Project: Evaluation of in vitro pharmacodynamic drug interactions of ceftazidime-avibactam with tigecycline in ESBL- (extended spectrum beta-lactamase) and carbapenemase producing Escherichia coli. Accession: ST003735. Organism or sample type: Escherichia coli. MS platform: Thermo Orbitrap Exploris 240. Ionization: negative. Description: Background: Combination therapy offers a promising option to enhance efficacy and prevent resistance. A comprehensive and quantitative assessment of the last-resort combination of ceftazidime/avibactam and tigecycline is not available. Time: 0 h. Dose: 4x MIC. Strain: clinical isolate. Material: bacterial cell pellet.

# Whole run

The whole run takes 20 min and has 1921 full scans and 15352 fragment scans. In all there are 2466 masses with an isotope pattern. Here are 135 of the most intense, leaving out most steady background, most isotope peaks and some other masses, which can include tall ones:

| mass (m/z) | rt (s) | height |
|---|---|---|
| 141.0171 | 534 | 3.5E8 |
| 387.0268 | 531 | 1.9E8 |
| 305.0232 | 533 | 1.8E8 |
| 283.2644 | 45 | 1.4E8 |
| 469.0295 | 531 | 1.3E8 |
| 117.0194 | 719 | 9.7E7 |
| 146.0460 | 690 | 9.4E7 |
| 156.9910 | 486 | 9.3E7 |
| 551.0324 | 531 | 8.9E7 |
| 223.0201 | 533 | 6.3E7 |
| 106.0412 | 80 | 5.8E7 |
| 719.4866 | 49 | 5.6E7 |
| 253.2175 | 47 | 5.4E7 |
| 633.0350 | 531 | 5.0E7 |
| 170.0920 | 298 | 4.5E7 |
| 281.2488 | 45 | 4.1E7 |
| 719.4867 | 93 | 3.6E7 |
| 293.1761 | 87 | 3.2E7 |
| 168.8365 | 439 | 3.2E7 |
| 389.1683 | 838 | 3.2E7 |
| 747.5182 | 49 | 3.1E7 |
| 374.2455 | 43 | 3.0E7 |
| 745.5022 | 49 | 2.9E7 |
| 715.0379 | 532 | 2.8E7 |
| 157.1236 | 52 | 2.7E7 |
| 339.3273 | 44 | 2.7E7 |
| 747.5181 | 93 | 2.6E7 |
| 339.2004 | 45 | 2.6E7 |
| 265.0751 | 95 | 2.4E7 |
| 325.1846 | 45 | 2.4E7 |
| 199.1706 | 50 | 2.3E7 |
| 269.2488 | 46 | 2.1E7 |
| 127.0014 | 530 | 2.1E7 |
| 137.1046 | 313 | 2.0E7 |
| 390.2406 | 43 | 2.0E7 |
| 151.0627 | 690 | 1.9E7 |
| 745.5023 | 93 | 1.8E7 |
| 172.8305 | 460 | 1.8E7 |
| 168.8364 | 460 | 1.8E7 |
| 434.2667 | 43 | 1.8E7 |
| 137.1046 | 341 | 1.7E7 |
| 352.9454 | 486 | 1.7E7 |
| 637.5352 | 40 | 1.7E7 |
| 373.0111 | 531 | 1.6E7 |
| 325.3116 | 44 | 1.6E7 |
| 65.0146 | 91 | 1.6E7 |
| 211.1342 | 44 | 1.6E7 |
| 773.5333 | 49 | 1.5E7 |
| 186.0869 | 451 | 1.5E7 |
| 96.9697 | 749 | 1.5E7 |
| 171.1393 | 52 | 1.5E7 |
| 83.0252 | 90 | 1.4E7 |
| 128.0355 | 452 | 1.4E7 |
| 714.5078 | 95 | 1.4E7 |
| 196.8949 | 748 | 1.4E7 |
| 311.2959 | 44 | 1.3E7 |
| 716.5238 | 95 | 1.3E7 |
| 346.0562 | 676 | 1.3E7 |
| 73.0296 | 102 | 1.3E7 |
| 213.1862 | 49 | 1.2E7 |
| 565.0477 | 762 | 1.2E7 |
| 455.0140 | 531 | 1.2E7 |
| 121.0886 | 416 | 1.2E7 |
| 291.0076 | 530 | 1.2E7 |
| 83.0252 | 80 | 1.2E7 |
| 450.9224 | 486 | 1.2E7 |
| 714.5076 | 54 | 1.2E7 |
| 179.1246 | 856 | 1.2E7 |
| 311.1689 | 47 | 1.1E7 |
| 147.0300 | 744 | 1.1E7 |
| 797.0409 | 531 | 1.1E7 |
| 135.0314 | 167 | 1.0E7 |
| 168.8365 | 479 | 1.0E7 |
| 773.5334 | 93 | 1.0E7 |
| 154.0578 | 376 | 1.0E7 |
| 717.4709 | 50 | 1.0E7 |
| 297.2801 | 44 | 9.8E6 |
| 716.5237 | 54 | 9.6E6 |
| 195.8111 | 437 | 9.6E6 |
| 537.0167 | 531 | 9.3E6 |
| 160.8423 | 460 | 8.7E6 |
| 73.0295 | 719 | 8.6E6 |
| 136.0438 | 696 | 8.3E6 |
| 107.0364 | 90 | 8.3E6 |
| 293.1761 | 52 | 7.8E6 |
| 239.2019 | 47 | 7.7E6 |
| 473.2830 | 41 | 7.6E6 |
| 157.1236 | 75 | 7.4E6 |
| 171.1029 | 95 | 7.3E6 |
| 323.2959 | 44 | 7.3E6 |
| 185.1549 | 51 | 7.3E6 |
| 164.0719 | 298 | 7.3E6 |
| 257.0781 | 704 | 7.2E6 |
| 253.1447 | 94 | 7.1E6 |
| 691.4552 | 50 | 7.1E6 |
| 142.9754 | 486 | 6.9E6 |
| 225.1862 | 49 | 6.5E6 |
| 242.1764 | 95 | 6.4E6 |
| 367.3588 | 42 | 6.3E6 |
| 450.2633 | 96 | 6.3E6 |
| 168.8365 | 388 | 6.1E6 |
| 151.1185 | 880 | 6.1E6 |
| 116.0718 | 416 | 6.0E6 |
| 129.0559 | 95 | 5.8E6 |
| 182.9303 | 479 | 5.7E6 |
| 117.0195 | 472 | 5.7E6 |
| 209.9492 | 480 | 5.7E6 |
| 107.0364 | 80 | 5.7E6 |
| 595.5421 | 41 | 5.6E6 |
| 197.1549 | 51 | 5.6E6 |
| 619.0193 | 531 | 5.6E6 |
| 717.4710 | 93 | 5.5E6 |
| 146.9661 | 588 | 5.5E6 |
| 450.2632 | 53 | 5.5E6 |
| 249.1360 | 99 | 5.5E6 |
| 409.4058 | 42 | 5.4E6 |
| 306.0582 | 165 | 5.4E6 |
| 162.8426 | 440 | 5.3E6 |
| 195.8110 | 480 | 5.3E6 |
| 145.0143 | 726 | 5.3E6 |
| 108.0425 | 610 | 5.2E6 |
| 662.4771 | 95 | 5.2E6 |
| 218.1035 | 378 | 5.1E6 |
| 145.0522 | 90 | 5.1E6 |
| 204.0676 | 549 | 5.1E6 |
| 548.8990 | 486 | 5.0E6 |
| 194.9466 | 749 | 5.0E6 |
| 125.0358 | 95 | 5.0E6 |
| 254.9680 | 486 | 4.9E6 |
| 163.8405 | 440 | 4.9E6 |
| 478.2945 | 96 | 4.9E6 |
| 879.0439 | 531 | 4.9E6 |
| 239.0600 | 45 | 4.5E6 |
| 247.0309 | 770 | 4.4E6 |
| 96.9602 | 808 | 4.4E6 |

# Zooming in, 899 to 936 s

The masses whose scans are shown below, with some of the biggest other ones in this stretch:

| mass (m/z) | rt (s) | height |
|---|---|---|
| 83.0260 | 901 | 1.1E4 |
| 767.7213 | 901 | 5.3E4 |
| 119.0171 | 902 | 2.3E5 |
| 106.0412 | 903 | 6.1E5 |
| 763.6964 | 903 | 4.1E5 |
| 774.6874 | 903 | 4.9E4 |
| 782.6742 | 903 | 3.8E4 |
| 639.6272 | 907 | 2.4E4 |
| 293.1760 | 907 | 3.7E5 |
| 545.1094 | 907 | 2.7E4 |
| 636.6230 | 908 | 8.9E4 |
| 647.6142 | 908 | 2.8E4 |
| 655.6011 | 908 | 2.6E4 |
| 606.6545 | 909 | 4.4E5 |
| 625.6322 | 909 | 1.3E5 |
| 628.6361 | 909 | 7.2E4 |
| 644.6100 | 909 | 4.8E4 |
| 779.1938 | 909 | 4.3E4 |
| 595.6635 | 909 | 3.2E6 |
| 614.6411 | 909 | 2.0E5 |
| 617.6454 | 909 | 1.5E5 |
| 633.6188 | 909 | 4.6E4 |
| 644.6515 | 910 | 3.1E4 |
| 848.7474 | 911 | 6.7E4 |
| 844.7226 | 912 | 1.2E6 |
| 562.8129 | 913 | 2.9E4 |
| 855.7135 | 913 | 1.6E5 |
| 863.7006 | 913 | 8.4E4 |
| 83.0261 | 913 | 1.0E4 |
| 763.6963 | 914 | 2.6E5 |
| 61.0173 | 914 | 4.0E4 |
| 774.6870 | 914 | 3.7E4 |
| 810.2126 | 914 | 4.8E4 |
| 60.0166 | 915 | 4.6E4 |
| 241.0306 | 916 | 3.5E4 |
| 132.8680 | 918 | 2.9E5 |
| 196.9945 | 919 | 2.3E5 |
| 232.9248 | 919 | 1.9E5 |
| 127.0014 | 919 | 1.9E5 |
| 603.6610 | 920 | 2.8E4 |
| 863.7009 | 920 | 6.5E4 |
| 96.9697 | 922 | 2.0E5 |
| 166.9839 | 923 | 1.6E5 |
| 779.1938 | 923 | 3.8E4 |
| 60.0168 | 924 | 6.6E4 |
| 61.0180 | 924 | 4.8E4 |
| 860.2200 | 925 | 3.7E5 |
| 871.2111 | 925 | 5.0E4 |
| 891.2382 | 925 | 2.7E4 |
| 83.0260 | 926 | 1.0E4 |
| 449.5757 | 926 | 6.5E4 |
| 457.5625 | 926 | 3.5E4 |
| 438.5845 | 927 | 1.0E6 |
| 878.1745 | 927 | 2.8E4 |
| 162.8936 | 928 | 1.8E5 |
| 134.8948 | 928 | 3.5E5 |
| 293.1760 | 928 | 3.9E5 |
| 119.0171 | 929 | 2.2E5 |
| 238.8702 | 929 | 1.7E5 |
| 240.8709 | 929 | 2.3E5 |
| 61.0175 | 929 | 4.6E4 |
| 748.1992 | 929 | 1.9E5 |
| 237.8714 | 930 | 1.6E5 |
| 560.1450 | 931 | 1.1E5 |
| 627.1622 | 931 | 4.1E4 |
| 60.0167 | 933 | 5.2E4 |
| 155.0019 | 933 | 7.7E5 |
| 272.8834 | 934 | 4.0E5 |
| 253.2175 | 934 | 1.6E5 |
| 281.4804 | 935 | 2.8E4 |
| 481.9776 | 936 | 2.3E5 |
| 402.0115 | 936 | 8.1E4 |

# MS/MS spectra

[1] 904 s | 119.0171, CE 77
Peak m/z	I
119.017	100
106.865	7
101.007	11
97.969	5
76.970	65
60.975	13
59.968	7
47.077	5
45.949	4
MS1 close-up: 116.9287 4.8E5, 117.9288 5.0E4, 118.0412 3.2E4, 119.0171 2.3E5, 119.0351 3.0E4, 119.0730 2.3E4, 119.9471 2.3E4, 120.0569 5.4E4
Ion formula probably C4H7O2S-.
Peaks: 60.975 CHOS-; 76.970 CHO2S-; 101.007 C4H5OS-; 119.017 precursor

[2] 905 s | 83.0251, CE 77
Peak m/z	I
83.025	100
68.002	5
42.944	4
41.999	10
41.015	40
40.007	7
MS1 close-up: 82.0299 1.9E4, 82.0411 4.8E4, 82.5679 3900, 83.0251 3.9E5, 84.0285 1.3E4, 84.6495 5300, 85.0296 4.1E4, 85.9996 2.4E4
Likely formula C3H4N2O ([M-H]-, ion C3H3N2O-).
Possible structures for C3H4N2O [M-H]- (probability): N-cyanoacetamide, CC(=O)NC#N, p=43%; other, p=57%
Peaks: 41.999 CNO-; 68.002 C2N2O-•; 83.025 precursor

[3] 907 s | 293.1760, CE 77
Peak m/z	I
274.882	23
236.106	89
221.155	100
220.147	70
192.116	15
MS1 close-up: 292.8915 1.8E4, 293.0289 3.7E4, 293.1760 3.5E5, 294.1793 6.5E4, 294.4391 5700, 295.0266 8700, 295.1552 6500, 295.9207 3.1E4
The ion is best explained as C17H25O4-.
Peaks: 192.116 C12H16O2-•; 220.147 C14H20O2-•; 221.155 C14H21O2-; 236.106 C13H16O4-•

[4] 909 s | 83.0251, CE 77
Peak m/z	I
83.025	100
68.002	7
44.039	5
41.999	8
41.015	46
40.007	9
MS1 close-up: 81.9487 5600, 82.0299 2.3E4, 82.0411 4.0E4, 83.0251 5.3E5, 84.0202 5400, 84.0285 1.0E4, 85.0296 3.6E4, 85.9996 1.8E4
Likely formula C3H4N2O ([M-H]-, ion C3H3N2O-).
Possible structures for C3H4N2O [M-H]- (probability): N-cyanoacetamide, CC(=O)NC#N, p=43%; other, p=57%
Peaks: 41.999 CNO-; 68.002 C2N2O-•; 83.025 precursor

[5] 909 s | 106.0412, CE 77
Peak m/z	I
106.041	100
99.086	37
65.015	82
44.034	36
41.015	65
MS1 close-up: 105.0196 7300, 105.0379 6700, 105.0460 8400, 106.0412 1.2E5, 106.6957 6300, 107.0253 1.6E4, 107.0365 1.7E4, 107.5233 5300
Likely formula C5H5N3 ([M-H]-, ion C5H4N3-).
Peaks: 65.015 C3HN2-; 106.041 precursor

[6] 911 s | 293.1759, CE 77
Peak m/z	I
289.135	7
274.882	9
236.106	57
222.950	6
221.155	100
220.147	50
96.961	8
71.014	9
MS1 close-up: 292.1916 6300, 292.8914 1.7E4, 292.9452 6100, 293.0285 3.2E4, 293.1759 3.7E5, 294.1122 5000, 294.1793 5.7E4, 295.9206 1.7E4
Formula only (level 4): ion C17H25O4-; adduct uncertain.
Peaks: 71.014 C3H3O2-; 220.147 C14H20O2-•; 221.155 C14H21O2-; 236.106 C13H16O4-•

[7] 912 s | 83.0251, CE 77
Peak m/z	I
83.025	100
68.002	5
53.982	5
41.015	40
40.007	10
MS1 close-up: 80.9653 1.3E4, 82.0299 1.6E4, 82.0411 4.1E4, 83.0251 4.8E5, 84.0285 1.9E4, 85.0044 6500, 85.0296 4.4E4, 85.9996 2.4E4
Likely formula C3H4N2O ([M-H]-, ion C3H3N2O-).
Possible structures for C3H4N2O [M-H]- (probability): N-cyanoacetamide, CC(=O)NC#N, p=43%; other, p=57%
Peaks: 68.002 C2N2O-•; 83.025 precursor

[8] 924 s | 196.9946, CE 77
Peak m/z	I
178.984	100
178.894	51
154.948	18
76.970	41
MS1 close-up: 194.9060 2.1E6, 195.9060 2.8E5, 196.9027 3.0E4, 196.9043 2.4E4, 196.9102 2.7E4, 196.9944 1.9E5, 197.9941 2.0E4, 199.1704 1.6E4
Likely inorganic or metal-containing ion.

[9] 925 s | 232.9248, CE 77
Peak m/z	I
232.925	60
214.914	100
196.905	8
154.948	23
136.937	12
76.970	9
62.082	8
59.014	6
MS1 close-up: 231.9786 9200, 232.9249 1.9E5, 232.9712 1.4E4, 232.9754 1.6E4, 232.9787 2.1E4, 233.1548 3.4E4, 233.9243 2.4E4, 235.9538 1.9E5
Likely inorganic or metal-containing ion.

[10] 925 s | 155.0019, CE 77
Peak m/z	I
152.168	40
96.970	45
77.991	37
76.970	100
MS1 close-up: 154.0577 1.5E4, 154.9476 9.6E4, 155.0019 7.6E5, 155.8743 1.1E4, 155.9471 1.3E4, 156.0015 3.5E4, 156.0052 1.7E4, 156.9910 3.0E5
Ion formula probably C3H7O5S-. A better scan would help confirm this.

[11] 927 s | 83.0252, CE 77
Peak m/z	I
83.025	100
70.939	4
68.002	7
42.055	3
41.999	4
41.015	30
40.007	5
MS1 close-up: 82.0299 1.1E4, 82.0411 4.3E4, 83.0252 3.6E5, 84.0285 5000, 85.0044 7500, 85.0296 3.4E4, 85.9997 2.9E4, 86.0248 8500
Likely formula C3H4N2O ([M-H]-, ion C3H3N2O-).
Possible structures for C3H4N2O [M-H]- (probability): N-cyanoacetamide, CC(=O)NC#N, p=43%; other, p=57%
Peaks: 41.999 CNO-; 68.002 C2N2O-•; 83.025 precursor

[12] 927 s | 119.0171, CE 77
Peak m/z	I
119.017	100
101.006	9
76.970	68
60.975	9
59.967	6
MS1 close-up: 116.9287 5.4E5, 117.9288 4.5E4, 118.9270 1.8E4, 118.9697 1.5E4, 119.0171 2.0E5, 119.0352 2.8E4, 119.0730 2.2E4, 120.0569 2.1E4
Ion formula probably C4H7O2S-.
Peaks: 60.975 CHOS-; 76.970 CHO2S-; 101.006 C4H5OS-; 119.017 precursor

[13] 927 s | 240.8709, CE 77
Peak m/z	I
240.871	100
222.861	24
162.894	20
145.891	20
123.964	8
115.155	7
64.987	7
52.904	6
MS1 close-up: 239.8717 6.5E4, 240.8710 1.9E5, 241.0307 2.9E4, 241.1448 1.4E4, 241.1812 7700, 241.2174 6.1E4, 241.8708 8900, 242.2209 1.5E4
Likely inorganic or metal-containing ion. A better scan would help confirm this.

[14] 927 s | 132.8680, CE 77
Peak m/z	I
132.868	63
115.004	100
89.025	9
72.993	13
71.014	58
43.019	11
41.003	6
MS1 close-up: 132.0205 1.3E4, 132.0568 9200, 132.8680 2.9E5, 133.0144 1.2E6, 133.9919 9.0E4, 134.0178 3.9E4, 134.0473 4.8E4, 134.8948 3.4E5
Formula: undetermined. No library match. The spectrum may be mixed.

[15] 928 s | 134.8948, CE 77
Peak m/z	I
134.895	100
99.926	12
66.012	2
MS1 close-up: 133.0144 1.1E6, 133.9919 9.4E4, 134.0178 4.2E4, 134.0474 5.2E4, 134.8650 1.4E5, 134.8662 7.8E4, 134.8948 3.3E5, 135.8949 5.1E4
Likely inorganic or metal-containing ion. A better scan would help confirm this.

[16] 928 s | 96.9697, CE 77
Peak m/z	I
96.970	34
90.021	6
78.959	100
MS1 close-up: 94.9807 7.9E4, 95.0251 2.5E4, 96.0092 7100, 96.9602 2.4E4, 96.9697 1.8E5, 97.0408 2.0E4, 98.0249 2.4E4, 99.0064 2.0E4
Ion formula CH2ClO3-; adduct and structure open. A better scan would help confirm this.
Possible structures for CH3ClO3 [M-H]- (probability): chloromethanetriol, OC(O)(O)Cl, p=22%; other, p=78%
Peaks: 78.959 CClO2-; 96.970 precursor

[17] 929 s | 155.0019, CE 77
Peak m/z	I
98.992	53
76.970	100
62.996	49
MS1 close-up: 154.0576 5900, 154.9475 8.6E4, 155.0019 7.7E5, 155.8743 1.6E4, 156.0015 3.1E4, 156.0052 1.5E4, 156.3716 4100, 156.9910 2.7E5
Ion formula C3H7O5S-; adduct and structure open. A better scan would help confirm this.

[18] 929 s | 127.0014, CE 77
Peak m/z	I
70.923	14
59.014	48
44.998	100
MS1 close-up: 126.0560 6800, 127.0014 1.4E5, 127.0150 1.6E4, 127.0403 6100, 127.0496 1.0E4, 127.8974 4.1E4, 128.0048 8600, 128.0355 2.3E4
Likely salt cluster ion: C3H4O4Na-.

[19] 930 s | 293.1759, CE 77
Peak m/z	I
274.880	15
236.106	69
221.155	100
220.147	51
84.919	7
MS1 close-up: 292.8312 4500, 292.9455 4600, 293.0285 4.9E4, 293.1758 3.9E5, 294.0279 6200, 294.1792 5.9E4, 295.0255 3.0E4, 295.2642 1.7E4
Candidate ion formulas, none certain: C17H25O4-, score 0.87. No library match.

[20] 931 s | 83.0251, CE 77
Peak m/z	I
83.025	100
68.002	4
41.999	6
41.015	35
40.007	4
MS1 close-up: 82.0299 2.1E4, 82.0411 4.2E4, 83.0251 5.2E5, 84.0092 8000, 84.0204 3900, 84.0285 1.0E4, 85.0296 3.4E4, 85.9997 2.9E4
Likely formula C3H4N2O ([M-H]-, ion C3H3N2O-).
Possible structures for C3H4N2O [M-H]- (probability): N-cyanoacetamide, CC(=O)NC#N, p=43%; other, p=57%
Peaks: 41.999 CNO-; 68.002 C2N2O-•; 83.025 precursor

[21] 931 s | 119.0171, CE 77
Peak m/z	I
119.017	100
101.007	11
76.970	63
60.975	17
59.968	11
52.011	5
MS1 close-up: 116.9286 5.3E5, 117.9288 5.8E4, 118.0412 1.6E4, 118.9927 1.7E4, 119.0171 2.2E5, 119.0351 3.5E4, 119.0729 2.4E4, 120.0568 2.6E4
Ion formula probably C4H7O2S-. Likely class: Sulfonyls.
Peaks: 60.975 CHOS-; 76.970 CHO2S-; 101.007 C4H5OS-; 119.017 precursor

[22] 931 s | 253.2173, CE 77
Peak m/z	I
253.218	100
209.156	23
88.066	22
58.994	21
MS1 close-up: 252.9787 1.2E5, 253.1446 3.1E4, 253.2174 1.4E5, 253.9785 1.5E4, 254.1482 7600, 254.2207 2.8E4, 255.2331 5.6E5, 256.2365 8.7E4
Likely formula C16H30O2 ([M-H]-, ion C16H29O2-). The spectrum may be mixed.

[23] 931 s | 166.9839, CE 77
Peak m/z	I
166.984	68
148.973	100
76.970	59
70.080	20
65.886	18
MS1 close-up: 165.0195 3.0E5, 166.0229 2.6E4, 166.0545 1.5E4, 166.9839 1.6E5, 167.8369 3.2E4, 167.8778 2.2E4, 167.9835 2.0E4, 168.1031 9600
Likely inorganic or metal-containing ion.

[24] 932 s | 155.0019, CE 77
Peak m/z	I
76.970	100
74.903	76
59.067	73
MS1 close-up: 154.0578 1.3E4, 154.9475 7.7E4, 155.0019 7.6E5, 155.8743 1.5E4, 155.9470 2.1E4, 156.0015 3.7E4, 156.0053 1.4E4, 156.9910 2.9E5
Ion formula probably C3H7O5S-. A better scan would help confirm this.

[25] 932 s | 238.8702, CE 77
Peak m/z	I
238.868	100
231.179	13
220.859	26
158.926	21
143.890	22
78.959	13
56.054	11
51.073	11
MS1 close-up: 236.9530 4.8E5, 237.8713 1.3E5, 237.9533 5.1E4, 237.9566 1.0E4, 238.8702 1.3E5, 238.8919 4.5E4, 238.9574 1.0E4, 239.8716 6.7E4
Likely inorganic or metal-containing ion.

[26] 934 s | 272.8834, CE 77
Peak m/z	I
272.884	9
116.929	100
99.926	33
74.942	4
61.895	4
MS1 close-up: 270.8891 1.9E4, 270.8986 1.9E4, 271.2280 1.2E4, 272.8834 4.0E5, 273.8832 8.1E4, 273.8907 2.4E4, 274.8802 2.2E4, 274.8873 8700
Likely inorganic or metal-containing ion.

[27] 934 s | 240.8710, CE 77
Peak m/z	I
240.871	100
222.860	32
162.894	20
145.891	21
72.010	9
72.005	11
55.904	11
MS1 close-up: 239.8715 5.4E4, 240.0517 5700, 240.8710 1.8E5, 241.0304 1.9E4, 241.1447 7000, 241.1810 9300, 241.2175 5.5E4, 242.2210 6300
Likely inorganic or metal-containing ion. A better scan would help confirm this.

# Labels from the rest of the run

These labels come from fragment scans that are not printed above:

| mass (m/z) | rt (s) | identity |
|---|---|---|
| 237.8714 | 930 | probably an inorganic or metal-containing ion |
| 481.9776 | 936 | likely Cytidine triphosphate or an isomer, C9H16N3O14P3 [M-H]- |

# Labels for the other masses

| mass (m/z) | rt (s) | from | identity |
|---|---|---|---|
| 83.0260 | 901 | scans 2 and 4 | probably C3H4N2O [M-H]- |
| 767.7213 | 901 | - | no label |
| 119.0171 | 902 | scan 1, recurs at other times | tentatively C4H7O2S- (perhaps background, or a peak's tail) |
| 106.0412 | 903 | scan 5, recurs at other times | probably C5H5N3 [M-H]- (perhaps background, or a peak's tail) |
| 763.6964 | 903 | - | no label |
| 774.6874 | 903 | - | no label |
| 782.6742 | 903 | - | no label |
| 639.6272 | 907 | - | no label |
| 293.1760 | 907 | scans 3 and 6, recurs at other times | C17H25O4- (perhaps background, or a peak's tail) |
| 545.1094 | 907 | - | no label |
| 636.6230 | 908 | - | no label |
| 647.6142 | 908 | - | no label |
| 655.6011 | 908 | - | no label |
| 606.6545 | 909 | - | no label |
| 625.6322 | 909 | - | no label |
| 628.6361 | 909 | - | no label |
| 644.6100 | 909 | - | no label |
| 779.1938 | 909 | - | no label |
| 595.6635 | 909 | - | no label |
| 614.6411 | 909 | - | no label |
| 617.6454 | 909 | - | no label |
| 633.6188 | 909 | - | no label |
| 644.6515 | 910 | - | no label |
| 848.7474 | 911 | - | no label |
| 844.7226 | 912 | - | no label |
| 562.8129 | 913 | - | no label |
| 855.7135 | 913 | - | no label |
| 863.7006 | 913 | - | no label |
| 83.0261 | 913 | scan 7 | probably C3H4N2O [M-H]- |
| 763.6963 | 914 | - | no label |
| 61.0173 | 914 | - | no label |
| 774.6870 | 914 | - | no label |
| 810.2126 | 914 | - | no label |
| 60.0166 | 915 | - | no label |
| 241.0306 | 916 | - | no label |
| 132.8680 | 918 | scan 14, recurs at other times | no label (perhaps background, or a peak's tail) |
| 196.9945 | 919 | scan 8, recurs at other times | probably an inorganic or metal-containing ion (perhaps background, or a peak's tail) |
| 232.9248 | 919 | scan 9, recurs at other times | probably an inorganic or metal-containing ion (perhaps background, or a peak's tail) |
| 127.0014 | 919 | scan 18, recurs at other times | probably a salt cluster ion (perhaps background, or a peak's tail) |
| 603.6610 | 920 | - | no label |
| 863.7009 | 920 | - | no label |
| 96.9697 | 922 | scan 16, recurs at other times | probably CH2ClO3- (perhaps background, or a peak's tail) |
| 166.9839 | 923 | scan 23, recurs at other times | probably an inorganic or metal-containing ion (perhaps background, or a peak's tail) |
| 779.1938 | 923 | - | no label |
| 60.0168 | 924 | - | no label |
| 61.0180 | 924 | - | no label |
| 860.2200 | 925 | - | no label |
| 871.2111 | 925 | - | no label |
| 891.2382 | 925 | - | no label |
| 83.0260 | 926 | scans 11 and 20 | probably C3H4N2O [M-H]- |
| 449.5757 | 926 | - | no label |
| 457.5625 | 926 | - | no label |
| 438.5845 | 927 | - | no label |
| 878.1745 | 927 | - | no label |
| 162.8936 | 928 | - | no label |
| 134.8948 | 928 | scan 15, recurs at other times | probably an inorganic or metal-containing ion (perhaps background, or a peak's tail) |
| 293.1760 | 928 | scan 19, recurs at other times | no label (perhaps background, or a peak's tail) |
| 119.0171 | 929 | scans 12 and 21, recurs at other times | tentatively C4H7O2S- (perhaps background, or a peak's tail) |
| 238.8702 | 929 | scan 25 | probably an inorganic or metal-containing ion |
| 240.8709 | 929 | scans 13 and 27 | probably an inorganic or metal-containing ion |
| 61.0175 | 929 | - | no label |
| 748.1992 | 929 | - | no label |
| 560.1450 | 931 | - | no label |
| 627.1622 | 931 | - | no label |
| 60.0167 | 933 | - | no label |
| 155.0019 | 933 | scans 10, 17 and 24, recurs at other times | tentatively C3H7O5S- (perhaps background, or a peak's tail) |
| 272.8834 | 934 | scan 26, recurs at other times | probably an inorganic or metal-containing ion (perhaps background, or a peak's tail) |
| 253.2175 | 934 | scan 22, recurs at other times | probably C16H30O2 [M-H]- (the spectrum may be mixed) (perhaps background, or a peak's tail) |
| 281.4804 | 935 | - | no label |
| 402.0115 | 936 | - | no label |